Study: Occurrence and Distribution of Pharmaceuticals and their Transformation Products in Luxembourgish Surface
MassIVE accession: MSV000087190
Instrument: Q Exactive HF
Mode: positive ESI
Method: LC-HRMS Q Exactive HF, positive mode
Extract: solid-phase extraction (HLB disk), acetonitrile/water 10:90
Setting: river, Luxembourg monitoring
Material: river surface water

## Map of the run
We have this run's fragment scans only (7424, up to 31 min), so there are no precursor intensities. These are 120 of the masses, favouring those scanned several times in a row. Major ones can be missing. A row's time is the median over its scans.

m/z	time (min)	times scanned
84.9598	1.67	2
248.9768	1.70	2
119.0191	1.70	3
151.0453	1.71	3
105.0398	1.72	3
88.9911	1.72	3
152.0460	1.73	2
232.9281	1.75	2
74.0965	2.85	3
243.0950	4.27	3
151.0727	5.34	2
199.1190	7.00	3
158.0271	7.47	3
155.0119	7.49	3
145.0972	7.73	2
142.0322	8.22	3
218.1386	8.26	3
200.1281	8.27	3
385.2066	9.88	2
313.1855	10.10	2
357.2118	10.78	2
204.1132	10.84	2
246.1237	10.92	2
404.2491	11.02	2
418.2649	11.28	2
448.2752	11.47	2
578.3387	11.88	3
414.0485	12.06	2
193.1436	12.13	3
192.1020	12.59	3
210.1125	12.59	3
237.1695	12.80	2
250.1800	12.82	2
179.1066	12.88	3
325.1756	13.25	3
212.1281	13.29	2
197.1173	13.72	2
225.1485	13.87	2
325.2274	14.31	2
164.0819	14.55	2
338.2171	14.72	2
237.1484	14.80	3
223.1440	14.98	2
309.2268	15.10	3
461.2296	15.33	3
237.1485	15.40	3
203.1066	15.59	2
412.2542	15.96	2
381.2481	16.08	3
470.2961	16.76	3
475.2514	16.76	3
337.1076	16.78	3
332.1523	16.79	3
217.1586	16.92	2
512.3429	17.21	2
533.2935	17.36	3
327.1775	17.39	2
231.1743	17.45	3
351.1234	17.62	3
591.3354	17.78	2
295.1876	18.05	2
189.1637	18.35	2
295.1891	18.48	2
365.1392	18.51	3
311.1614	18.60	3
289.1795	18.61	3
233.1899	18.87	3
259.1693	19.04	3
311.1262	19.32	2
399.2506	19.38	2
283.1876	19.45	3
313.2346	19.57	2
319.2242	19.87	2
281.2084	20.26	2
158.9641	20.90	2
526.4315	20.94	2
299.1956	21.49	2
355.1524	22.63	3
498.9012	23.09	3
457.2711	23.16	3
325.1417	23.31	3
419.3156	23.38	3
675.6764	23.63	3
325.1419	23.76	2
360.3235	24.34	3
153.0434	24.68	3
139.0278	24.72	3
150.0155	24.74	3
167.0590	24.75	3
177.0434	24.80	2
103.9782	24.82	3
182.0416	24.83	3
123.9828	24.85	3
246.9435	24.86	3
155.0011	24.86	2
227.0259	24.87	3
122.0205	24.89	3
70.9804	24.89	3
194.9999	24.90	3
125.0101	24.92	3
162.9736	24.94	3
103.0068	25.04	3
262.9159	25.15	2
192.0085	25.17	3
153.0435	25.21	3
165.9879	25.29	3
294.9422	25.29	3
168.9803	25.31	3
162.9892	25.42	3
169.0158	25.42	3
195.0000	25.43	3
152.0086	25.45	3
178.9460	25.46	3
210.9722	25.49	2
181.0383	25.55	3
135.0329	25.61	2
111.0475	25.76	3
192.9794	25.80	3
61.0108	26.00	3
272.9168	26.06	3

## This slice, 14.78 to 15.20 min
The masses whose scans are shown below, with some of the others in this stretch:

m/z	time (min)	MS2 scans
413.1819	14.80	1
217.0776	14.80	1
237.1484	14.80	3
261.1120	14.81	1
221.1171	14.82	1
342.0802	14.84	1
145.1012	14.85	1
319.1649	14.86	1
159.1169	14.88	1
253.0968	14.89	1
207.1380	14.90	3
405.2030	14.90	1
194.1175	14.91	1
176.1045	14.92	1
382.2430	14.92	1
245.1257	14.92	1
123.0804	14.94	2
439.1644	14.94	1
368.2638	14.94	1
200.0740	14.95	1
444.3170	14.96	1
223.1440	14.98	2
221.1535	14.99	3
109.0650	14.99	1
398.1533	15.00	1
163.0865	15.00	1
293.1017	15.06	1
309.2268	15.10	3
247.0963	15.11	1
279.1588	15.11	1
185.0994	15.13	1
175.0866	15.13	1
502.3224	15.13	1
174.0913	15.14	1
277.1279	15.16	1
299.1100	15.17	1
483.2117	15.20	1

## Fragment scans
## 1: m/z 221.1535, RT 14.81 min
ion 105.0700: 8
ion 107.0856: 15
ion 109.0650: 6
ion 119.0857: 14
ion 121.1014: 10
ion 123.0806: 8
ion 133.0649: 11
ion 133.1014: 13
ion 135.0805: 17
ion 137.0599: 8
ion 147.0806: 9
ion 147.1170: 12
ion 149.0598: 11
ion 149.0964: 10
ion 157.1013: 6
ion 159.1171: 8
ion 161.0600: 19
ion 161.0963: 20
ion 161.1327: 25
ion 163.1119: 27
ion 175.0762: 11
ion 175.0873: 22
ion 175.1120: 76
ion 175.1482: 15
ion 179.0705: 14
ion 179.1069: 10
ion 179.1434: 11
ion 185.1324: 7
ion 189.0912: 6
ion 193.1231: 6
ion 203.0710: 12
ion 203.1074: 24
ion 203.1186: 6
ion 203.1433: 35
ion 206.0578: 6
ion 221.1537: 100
Ion formula C14H21O2+; adduct and structure open.
Peak formulas, by exact mass:
  m/z 105.0700 C8H9+
  m/z 107.0856 C8H11+
  m/z 109.0650 C7H9O+
  m/z 119.0857 C9H11+
  m/z 121.1014 C9H13+
  m/z 123.0806 C8H11O+ (C6H10O lost)
  m/z 133.0649 C9H9O+ (C5H12O lost)
  m/z 133.1014 C10H13+ (C4H8O2 lost)
  m/z 135.0805 C9H11O+ (C5H10O lost)
  m/z 137.0599 C8H9O2+ (C6H12 lost)
  m/z 147.0806 C10H11O+ (C4H10O lost)
  m/z 147.1170 C11H15+ (C3H6O2 lost)
  m/z 149.0598 C9H9O2+ (C5H12 lost)
  m/z 149.0964 C10H13O+ (C4H8O lost)
  m/z 157.1013 C12H13+
  m/z 159.1171 C12H15+ (C2H6O2 lost)
  m/z 161.0963 C11H13O+ (C3H8O lost)
  m/z 161.1327 C12H17+ (C2H4O2 lost)
  m/z 163.1119 C11H15O+ (C3H6O lost)
  m/z 175.1120 C12H15O+ (C2H6O lost)
  m/z 175.1482 C13H19+ (CH2O2 lost)
  m/z 179.1069 C11H15O2+ (C3H6 lost)
  m/z 179.1434 C12H19O+ (C2H2O lost)
  m/z 185.1324 C14H17+ (2 H2O lost)
  m/z 193.1231 C12H17O2+ (C2H4 lost)
  m/z 203.1433 C14H19O+ (H2O lost)
  m/z 221.1537 precursor

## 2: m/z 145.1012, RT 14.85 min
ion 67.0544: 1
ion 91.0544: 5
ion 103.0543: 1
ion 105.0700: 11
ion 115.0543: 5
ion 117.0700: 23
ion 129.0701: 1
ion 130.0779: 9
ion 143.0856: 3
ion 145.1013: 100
Ion formula C11H13+; adduct and structure open.
Peak formulas, by exact mass:
  m/z 91.0544 C7H7+ (C4H6 lost)
  m/z 105.0700 C8H9+ (C3H4 lost)
  m/z 115.0543 C9H7+ (C2H6 lost)
  m/z 117.0700 C9H9+ (C2H4 lost)
  m/z 129.0701 C10H9+ (CH4 lost)
  m/z 130.0779 C10H10+•
  m/z 145.1013 precursor

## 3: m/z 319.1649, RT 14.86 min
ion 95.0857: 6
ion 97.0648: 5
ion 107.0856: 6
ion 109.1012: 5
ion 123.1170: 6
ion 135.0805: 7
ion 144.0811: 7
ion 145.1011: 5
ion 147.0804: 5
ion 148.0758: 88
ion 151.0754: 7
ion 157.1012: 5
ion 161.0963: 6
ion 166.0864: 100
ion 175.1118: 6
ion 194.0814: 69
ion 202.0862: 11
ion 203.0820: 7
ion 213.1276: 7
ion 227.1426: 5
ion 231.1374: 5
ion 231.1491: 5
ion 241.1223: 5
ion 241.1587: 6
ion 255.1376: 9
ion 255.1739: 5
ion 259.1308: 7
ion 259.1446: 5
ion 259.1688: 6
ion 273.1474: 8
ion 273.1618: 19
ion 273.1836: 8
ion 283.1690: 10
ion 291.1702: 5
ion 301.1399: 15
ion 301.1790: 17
C17H23N2O4+; most likely C17H22N2O4 as [M+H]+. No structure assigned.
Peak formulas, by exact mass:
  m/z 95.0857 C7H11+
  m/z 97.0648 C6H9O+
  m/z 107.0856 C8H11+
  m/z 109.1012 C8H13+
  m/z 123.1170 C9H15+
  m/z 135.0805 C9H11O+
  m/z 144.0811 C10H10N+
  m/z 145.1011 C11H13+
  m/z 147.0804 C10H11O+
  m/z 148.0758 C9H10NO+
  m/z 151.0754 C9H11O2+
  m/z 157.1012 C12H13+
  m/z 161.0963 C11H13O+
  m/z 166.0864 C9H12NO2+
  m/z 175.1118 C12H15O+
  m/z 194.0814 C10H12NO3+
  m/z 202.0862 C12H12NO2+
  m/z 203.0820 C11H11N2O2+
  m/z 213.1276 C15H17O+
  m/z 227.1426 C16H19O+ (CH4N2O3 lost)
  m/z 231.1374 C15H19O2+ (C2H4N2O2 lost)
  m/z 231.1491 C14H19N2O+ (C3H4O3 lost)
  m/z 241.1223 C16H17O2+ (CH6N2O2 lost)
  m/z 259.1446 C15H19N2O2+ (C2H4O2 lost)
  m/z 291.1702 C16H23N2O3+ (CO lost)

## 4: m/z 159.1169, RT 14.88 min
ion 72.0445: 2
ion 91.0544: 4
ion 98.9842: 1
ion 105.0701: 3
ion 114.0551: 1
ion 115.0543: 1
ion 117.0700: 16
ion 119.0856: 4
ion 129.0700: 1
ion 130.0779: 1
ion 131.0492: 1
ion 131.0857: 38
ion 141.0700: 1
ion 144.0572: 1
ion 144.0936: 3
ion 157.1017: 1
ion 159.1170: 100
Ion formula C12H15+; adduct and structure open.
Peak formulas, by exact mass:
  m/z 91.0544 C7H7+ (C5H8 lost)
  m/z 105.0701 C8H9+ (C4H6 lost)
  m/z 117.0700 C9H9+ (C3H6 lost)
  m/z 119.0856 C9H11+ (C3H4 lost)
  m/z 131.0857 C10H11+ (C2H4 lost)
  m/z 159.1170 precursor

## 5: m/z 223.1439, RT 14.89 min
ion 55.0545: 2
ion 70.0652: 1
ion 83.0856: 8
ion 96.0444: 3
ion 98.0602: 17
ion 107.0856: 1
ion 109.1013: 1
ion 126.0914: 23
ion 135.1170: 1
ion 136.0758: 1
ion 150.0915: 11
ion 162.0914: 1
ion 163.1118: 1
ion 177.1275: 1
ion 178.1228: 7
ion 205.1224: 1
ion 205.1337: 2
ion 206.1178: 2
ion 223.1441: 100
Ion formula C12H19N2O2+; adduct and structure open.
Peak formulas, by exact mass:
  m/z 55.0545 C4H7+
  m/z 83.0856 C6H11+
  m/z 96.0444 C5H6NO+
  m/z 98.0602 C5H8NO+
  m/z 126.0914 C7H12NO+ (C5H7NO lost)
  m/z 136.0758 C8H10NO+ (C4H9NO lost)
  m/z 150.0915 C9H12NO+ (C3H7NO lost)
  m/z 178.1228 C11H16NO+ (CH3NO lost)
  m/z 205.1337 C12H17N2O+ (H2O lost)
  m/z 206.1178 C12H16NO2+ (NH3 lost)
  m/z 223.1441 precursor

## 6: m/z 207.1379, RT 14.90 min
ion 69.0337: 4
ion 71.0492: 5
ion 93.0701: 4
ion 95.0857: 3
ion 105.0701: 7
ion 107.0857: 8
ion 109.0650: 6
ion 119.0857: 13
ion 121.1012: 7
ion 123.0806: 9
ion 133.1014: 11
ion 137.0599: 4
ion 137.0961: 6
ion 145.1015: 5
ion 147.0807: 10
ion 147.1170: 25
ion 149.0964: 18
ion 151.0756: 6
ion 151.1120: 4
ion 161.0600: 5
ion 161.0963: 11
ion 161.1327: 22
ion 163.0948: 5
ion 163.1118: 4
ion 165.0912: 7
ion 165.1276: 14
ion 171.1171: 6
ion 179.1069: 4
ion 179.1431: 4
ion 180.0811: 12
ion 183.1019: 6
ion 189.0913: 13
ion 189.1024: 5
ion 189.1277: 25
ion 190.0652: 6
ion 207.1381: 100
Ion formula C13H19O2+; adduct and structure open.
Peak formulas, by exact mass:
  m/z 69.0337 C4H5O+
  m/z 71.0492 C4H7O+
  m/z 93.0701 C7H9+
  m/z 95.0857 C7H11+
  m/z 105.0701 C8H9+
  m/z 107.0857 C8H11+
  m/z 109.0650 C7H9O+ (C6H10O lost)
  m/z 119.0857 C9H11+ (C4H8O2 lost)
  m/z 121.1012 C9H13+ (C4H6O2 lost)
  m/z 123.0806 C8H11O+ (C5H8O lost)
  m/z 133.1014 C10H13+ (C3H6O2 lost)
  m/z 137.0599 C8H9O2+ (C5H10 lost)
  m/z 137.0961 C9H13O+ (C4H6O lost)
  m/z 145.1015 C11H13+ (C2H6O2 lost)
  m/z 147.0807 C10H11O+ (C3H8O lost)
  m/z 147.1170 C11H15+ (C2H4O2 lost)
  m/z 149.0964 C10H13O+ (C3H6O lost)
  m/z 151.0756 C9H11O2+ (C4H8 lost)
  m/z 151.1120 C10H15O+ (C3H4O lost)
  m/z 161.0963 C11H13O+ (C2H6O lost)
  m/z 161.1327 C12H17+ (CH2O2 lost)
  m/z 163.1118 C11H15O+ (C2H4O lost)
  m/z 165.0912 C10H13O2+ (C3H6 lost)
  m/z 165.1276 C11H17O+ (C2H2O lost)
  m/z 171.1171 C13H15+ (2 H2O lost)
  m/z 179.1069 C11H15O2+ (C2H4 lost)
  m/z 179.1431 C12H19O+ (CO lost)
  m/z 189.1277 C13H17O+ (H2O lost)
  m/z 207.1381 precursor

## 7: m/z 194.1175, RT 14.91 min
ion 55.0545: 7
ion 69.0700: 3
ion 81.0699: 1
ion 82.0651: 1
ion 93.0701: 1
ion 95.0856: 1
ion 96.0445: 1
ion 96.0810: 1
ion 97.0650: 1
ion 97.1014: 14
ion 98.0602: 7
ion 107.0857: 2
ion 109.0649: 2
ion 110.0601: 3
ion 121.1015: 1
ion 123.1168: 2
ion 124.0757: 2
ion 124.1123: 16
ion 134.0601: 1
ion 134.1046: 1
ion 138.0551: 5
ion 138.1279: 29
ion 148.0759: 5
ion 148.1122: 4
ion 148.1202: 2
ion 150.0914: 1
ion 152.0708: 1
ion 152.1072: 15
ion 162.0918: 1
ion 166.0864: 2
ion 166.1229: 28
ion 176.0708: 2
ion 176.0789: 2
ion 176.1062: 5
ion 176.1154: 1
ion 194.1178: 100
Ion formula C11H16NO2+; adduct and structure open.
Peak formulas, by exact mass:
  m/z 55.0545 C4H7+
  m/z 69.0700 C5H9+
  m/z 82.0651 C5H8N+
  m/z 93.0701 C7H9+
  m/z 95.0856 C7H11+ (C4H5NO2 lost)
  m/z 97.0650 C6H9O+ (C5H7NO lost)
  m/z 97.1014 C7H13+ (C4H3NO2 lost)
  m/z 98.0602 C5H8NO+ (C6H8O lost)
  m/z 107.0857 C8H11+ (C3H5NO2 lost)
  m/z 109.0649 C7H9O+ (C4H7NO lost)
  m/z 110.0601 C6H8NO+ (C5H8O lost)
  m/z 123.1168 C9H15+ (C2HNO2 lost)
  m/z 124.0757 C7H10NO+ (C4H6O lost)
  m/z 124.1123 C8H14N+ (C3H2O2 lost)
  m/z 134.0601 C8H8NO+ (C3H8O lost)
  m/z 138.0551 C7H8NO2+ (C4H8 lost)
  m/z 138.1279 C9H16N+ (C2O2 lost)
  m/z 148.0759 C9H10NO+ (C2H6O lost)
  m/z 148.1122 C10H14N+ (CH2O2 lost)
  m/z 152.0708 C8H10NO2+ (C3H6 lost)
  m/z 152.1072 C9H14NO+ (C2H2O lost)
  m/z 166.0864 C9H12NO2+ (C2H4 lost)
  m/z 166.1229 C10H16NO+ (CO lost)
  m/z 194.1178 precursor

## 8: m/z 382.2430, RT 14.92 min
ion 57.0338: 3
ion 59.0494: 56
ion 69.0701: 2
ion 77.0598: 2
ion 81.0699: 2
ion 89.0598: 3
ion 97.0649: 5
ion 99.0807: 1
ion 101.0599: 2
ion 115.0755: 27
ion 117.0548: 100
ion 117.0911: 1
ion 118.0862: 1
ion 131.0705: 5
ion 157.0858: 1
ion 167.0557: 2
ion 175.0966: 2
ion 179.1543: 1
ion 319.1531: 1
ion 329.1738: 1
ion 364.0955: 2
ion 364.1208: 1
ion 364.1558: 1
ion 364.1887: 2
C17H36NO8+; most likely C17H32O8 as [M+NH4]+. No structure assigned.
Peak formulas, by exact mass:
  m/z 59.0494 C3H7O+
  m/z 97.0649 C6H9O+
  m/z 115.0755 C6H11O2+
  m/z 117.0548 C5H9O3+
  m/z 131.0705 C6H11O3+

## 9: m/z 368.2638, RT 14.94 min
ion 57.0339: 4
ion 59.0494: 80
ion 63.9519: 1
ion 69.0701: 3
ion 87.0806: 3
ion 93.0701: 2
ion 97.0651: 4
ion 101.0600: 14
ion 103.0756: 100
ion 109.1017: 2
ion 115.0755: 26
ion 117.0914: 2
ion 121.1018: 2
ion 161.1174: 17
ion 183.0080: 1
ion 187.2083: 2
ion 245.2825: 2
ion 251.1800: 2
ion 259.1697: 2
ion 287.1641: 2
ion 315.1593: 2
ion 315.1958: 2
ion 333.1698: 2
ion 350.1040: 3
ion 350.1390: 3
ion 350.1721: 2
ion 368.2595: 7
C17H38NO7+; most likely C17H34O7 as [M+NH4]+. No structure assigned.
Peak formulas, by exact mass:
  m/z 59.0494 C3H7O+
  m/z 97.0651 C6H9O+
  m/z 101.0600 C5H9O2+
  m/z 103.0756 C5H11O2+
  m/z 115.0755 C6H11O2+
  m/z 161.1174 C8H17O3+

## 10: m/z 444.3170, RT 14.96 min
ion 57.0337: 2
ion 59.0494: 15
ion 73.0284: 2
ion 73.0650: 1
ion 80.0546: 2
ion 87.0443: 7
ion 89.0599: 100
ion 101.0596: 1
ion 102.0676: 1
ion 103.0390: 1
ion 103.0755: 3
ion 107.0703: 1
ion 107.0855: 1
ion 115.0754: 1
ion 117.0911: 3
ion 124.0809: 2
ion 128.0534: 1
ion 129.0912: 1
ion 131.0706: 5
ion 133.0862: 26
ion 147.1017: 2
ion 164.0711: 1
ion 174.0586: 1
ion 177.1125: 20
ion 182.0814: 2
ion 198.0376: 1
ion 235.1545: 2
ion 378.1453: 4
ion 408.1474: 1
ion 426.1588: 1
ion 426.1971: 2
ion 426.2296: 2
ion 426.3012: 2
C20H46NO9+; most likely C20H42O9 as [M+NH4]+. No structure assigned. Likely class: Organooxygen compounds.
Ranked candidates for C20H42O9 [M+NH4]+:
  CC(O)COC(C)COC(C)COC(C)COCCOCCOCCOCCO (in silico) (0.12)
  CC(CO)OCC(C)OCC(C)OCC(C)OCCOCCOCCOCCO (in silico) (0.09)
  not listed (0.79)
Peak formulas, by exact mass:
  m/z 59.0494 C3H7O+
  m/z 87.0443 C4H7O2+
  m/z 89.0599 C4H9O2+
  m/z 131.0706 C6H11O3+
  m/z 133.0862 C6H13O3+
  m/z 177.1125 C8H17O4+

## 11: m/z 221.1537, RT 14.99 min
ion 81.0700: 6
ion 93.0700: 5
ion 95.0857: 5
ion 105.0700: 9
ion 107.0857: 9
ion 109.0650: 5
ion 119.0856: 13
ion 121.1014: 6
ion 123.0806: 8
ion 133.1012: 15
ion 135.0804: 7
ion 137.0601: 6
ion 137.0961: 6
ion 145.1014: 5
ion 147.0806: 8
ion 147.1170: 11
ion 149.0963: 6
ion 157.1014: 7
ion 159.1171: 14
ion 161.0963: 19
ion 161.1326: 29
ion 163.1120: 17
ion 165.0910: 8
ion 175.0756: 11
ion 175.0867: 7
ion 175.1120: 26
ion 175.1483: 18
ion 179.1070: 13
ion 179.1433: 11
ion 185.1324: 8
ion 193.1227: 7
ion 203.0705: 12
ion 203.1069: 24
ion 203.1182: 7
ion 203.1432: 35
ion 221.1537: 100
Ion formula C14H21O2+; adduct and structure open.
Peak formulas, by exact mass:
  m/z 81.0700 C6H9+
  m/z 93.0700 C7H9+
  m/z 95.0857 C7H11+
  m/z 105.0700 C8H9+
  m/z 107.0857 C8H11+
  m/z 109.0650 C7H9O+
  m/z 119.0856 C9H11+
  m/z 121.1014 C9H13+
  m/z 123.0806 C8H11O+ (C6H10O lost)
  m/z 133.1012 C10H13+ (C4H8O2 lost)
  m/z 135.0804 C9H11O+ (C5H10O lost)
  m/z 137.0601 C8H9O2+ (C6H12 lost)
  m/z 137.0961 C9H13O+ (C5H8O lost)
  m/z 145.1014 C11H13+ (C3H8O2 lost)
  m/z 147.0806 C10H11O+ (C4H10O lost)
  m/z 147.1170 C11H15+ (C3H6O2 lost)
  m/z 149.0963 C10H13O+ (C4H8O lost)
  m/z 157.1014 C12H13+
  m/z 159.1171 C12H15+ (C2H6O2 lost)
  m/z 161.0963 C11H13O+ (C3H8O lost)
  m/z 161.1326 C12H17+ (C2H4O2 lost)
  m/z 163.1120 C11H15O+ (C3H6O lost)
  m/z 165.0910 C10H13O2+ (C4H8 lost)
  m/z 175.1120 C12H15O+ (C2H6O lost)
  m/z 175.1483 C13H19+ (CH2O2 lost)
  m/z 179.1070 C11H15O2+ (C3H6 lost)
  m/z 179.1433 C12H19O+ (C2H2O lost)
  m/z 185.1324 C14H17+ (2 H2O lost)
  m/z 193.1227 C12H17O2+ (C2H4 lost)
  m/z 203.1432 C14H19O+ (H2O lost)
  m/z 221.1537 precursor

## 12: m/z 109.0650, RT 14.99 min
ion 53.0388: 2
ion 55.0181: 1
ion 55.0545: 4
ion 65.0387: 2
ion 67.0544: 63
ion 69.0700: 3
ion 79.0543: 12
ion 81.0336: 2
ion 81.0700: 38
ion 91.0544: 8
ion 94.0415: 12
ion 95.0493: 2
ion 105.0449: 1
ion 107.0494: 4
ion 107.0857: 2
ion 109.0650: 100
Ion formula C7H9O+; adduct and structure open.
Peak formulas, by exact mass:
  m/z 55.0545 C4H7+ (C3H2O lost)
  m/z 67.0544 C5H7+ (C2H2O lost)
  m/z 79.0543 C6H7+ (CH2O lost)
  m/z 81.0700 C6H9+ (CO lost)
  m/z 91.0544 C7H7+ (H2O lost)
  m/z 94.0415 C6H6O+•
  m/z 109.0650 precursor

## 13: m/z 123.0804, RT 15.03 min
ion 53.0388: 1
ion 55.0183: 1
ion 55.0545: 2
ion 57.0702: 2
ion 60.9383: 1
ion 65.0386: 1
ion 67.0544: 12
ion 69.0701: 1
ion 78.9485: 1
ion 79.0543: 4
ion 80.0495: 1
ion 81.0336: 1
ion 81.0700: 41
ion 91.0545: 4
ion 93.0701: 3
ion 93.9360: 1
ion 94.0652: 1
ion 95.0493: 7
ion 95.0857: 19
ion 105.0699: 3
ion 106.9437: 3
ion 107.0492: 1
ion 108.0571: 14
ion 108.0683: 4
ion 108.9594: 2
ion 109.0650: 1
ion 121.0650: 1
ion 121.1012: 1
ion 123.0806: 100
Ion formula C8H11O+; adduct and structure open. Likely class: Phenols.
Peak formulas, by exact mass:
  m/z 55.0545 C4H7+ (C4H4O lost)
  m/z 57.0702 C4H9+ (C4H2O lost)
  m/z 67.0544 C5H7+ (C3H4O lost)
  m/z 79.0543 C6H7+ (C2H4O lost)
  m/z 81.0700 C6H9+ (C2H2O lost)
  m/z 91.0545 C7H7+ (CH4O lost)
  m/z 93.0701 C7H9+ (CH2O lost)
  m/z 95.0493 C6H7O+ (C2H4 lost)
  m/z 95.0857 C7H11+ (CO lost)
  m/z 105.0699 C8H9+ (H2O lost)
  m/z 108.0571 C7H8O+•
  m/z 123.0806 precursor

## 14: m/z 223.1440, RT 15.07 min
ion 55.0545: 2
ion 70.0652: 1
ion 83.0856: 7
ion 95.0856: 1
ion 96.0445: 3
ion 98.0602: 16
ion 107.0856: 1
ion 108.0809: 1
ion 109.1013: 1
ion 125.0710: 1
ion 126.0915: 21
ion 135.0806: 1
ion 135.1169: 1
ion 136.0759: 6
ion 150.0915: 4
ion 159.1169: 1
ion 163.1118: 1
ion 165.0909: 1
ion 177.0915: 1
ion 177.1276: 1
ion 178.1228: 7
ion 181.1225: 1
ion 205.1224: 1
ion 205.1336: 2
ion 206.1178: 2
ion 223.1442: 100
Ion formula C12H19N2O2+; adduct and structure open.
Peak formulas, by exact mass:
  m/z 55.0545 C4H7+
  m/z 83.0856 C6H11+
  m/z 96.0445 C5H6NO+
  m/z 98.0602 C5H8NO+
  m/z 126.0915 C7H12NO+ (C5H7NO lost)
  m/z 136.0759 C8H10NO+ (C4H9NO lost)
  m/z 150.0915 C9H12NO+ (C3H7NO lost)
  m/z 163.1118 C11H15O+ (CH4N2O lost)
  m/z 178.1228 C11H16NO+ (CH3NO lost)
  m/z 205.1336 C12H17N2O+ (H2O lost)
  m/z 206.1178 C12H16NO2+ (NH3 lost)
  m/z 223.1442 precursor

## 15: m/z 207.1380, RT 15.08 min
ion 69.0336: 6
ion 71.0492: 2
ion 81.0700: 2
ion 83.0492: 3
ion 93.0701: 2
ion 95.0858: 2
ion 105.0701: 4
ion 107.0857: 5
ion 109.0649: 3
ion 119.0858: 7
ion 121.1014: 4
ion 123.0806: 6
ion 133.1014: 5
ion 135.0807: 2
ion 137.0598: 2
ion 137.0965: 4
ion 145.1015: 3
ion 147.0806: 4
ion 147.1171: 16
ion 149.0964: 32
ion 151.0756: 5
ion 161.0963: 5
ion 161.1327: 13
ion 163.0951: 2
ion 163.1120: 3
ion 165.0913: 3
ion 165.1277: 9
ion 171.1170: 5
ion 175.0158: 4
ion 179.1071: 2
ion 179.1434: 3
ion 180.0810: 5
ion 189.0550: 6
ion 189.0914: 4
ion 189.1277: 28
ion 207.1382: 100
Ion formula C13H19O2+; adduct and structure open.
Peak formulas, by exact mass:
  m/z 69.0336 C4H5O+
  m/z 71.0492 C4H7O+
  m/z 81.0700 C6H9+
  m/z 83.0492 C5H7O+
  m/z 93.0701 C7H9+
  m/z 95.0858 C7H11+
  m/z 105.0701 C8H9+
  m/z 107.0857 C8H11+
  m/z 109.0649 C7H9O+ (C6H10O lost)
  m/z 119.0858 C9H11+ (C4H8O2 lost)
  m/z 121.1014 C9H13+ (C4H6O2 lost)
  m/z 123.0806 C8H11O+ (C5H8O lost)
  m/z 133.1014 C10H13+ (C3H6O2 lost)
  m/z 135.0807 C9H11O+ (C4H8O lost)
  m/z 137.0598 C8H9O2+ (C5H10 lost)
  m/z 137.0965 C9H13O+ (C4H6O lost)
  m/z 145.1015 C11H13+ (C2H6O2 lost)
  m/z 147.0806 C10H11O+ (C3H8O lost)
  m/z 147.1171 C11H15+ (C2H4O2 lost)
  m/z 149.0964 C10H13O+ (C3H6O lost)
  m/z 151.0756 C9H11O2+ (C4H8 lost)
  m/z 161.0963 C11H13O+ (C2H6O lost)
  m/z 161.1327 C12H17+ (CH2O2 lost)
  m/z 163.1120 C11H15O+ (C2H4O lost)
  m/z 165.0913 C10H13O2+ (C3H6 lost)
  m/z 165.1277 C11H17O+ (C2H2O lost)
  m/z 171.1170 C13H15+ (2 H2O lost)
  m/z 179.1071 C11H15O2+ (C2H4 lost)
  m/z 179.1434 C12H19O+ (CO lost)
  m/z 189.1277 C13H17O+ (H2O lost)
  m/z 207.1382 precursor

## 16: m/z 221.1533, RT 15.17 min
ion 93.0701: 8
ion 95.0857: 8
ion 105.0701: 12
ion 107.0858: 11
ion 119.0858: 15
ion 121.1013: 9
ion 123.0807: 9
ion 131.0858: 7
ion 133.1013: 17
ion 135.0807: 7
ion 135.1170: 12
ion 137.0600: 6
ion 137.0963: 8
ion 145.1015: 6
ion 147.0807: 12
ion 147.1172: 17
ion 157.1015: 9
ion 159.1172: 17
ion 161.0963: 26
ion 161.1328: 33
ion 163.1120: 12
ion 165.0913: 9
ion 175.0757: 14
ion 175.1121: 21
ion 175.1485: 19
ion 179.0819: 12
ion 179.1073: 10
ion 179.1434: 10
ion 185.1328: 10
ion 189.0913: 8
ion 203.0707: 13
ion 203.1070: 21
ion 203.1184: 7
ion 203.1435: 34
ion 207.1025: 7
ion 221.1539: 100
Ion formula C14H21O2+; adduct and structure open.
Peak formulas, by exact mass:
  m/z 93.0701 C7H9+
  m/z 95.0857 C7H11+
  m/z 105.0701 C8H9+
  m/z 107.0858 C8H11+
  m/z 119.0858 C9H11+
  m/z 121.1013 C9H13+
  m/z 123.0807 C8H11O+ (C6H10O lost)
  m/z 131.0858 C10H11+ (C4H10O2 lost)
  m/z 133.1013 C10H13+ (C4H8O2 lost)
  m/z 135.0807 C9H11O+ (C5H10O lost)
  m/z 135.1170 C10H15+ (C4H6O2 lost)
  m/z 137.0600 C8H9O2+ (C6H12 lost)
  m/z 137.0963 C9H13O+ (C5H8O lost)
  m/z 145.1015 C11H13+ (C3H8O2 lost)
  m/z 147.0807 C10H11O+ (C4H10O lost)
  m/z 147.1172 C11H15+ (C3H6O2 lost)
  m/z 157.1015 C12H13+
  m/z 159.1172 C12H15+ (C2H6O2 lost)
  m/z 161.0963 C11H13O+ (C3H8O lost)
  m/z 161.1328 C12H17+ (C2H4O2 lost)
  m/z 163.1120 C11H15O+ (C3H6O lost)
  m/z 165.0913 C10H13O2+ (C4H8 lost)
  m/z 175.1121 C12H15O+ (C2H6O lost)
  m/z 175.1485 C13H19+ (CH2O2 lost)
  m/z 179.1073 C11H15O2+ (C3H6 lost)
  m/z 179.1434 C12H19O+ (C2H2O lost)
  m/z 185.1328 C14H17+ (2 H2O lost)
  m/z 203.1435 C14H19O+ (H2O lost)
  m/z 221.1539 precursor

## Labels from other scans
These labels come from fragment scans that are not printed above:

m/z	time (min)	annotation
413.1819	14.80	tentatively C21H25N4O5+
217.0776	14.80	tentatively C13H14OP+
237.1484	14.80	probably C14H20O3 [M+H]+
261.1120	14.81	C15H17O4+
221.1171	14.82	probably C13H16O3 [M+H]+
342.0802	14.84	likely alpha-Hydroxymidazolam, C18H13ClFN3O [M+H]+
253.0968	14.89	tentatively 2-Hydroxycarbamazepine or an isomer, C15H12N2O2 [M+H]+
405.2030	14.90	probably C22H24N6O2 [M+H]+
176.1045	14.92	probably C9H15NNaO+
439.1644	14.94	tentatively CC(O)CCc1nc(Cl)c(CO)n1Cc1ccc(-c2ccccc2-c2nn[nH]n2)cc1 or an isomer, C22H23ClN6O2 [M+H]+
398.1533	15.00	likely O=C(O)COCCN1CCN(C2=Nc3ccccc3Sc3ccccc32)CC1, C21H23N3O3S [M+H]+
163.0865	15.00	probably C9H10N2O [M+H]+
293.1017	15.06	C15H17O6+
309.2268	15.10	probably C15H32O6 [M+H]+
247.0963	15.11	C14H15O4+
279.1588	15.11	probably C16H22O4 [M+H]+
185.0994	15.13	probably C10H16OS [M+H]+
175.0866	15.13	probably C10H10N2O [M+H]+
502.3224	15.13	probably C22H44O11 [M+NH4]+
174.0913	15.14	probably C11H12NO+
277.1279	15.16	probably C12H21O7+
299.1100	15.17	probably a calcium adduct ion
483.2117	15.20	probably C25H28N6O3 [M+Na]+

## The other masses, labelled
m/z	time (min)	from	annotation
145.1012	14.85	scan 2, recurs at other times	C11H13+ (perhaps background, or a peak's tail)
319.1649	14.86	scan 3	probably C17H22N2O4 [M+H]+
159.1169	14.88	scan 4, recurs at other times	C12H15+ (perhaps background, or a peak's tail)
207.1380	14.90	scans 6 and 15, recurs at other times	C13H19O2+ (perhaps background, or a peak's tail)
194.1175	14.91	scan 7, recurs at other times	C11H16NO2+ (perhaps background, or a peak's tail)
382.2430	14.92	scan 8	probably C17H32O8 [M+NH4]+
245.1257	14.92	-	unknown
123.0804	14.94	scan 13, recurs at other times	C8H11O+ (perhaps background, or a peak's tail)
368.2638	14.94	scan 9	probably C17H34O7 [M+NH4]+
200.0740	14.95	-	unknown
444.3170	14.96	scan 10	probably C20H42O9 [M+NH4]+
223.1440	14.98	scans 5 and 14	C12H19N2O2+
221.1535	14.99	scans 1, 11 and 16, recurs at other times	C14H21O2+ (perhaps background, or a peak's tail)
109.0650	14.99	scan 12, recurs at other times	C7H9O+ (perhaps background, or a peak's tail)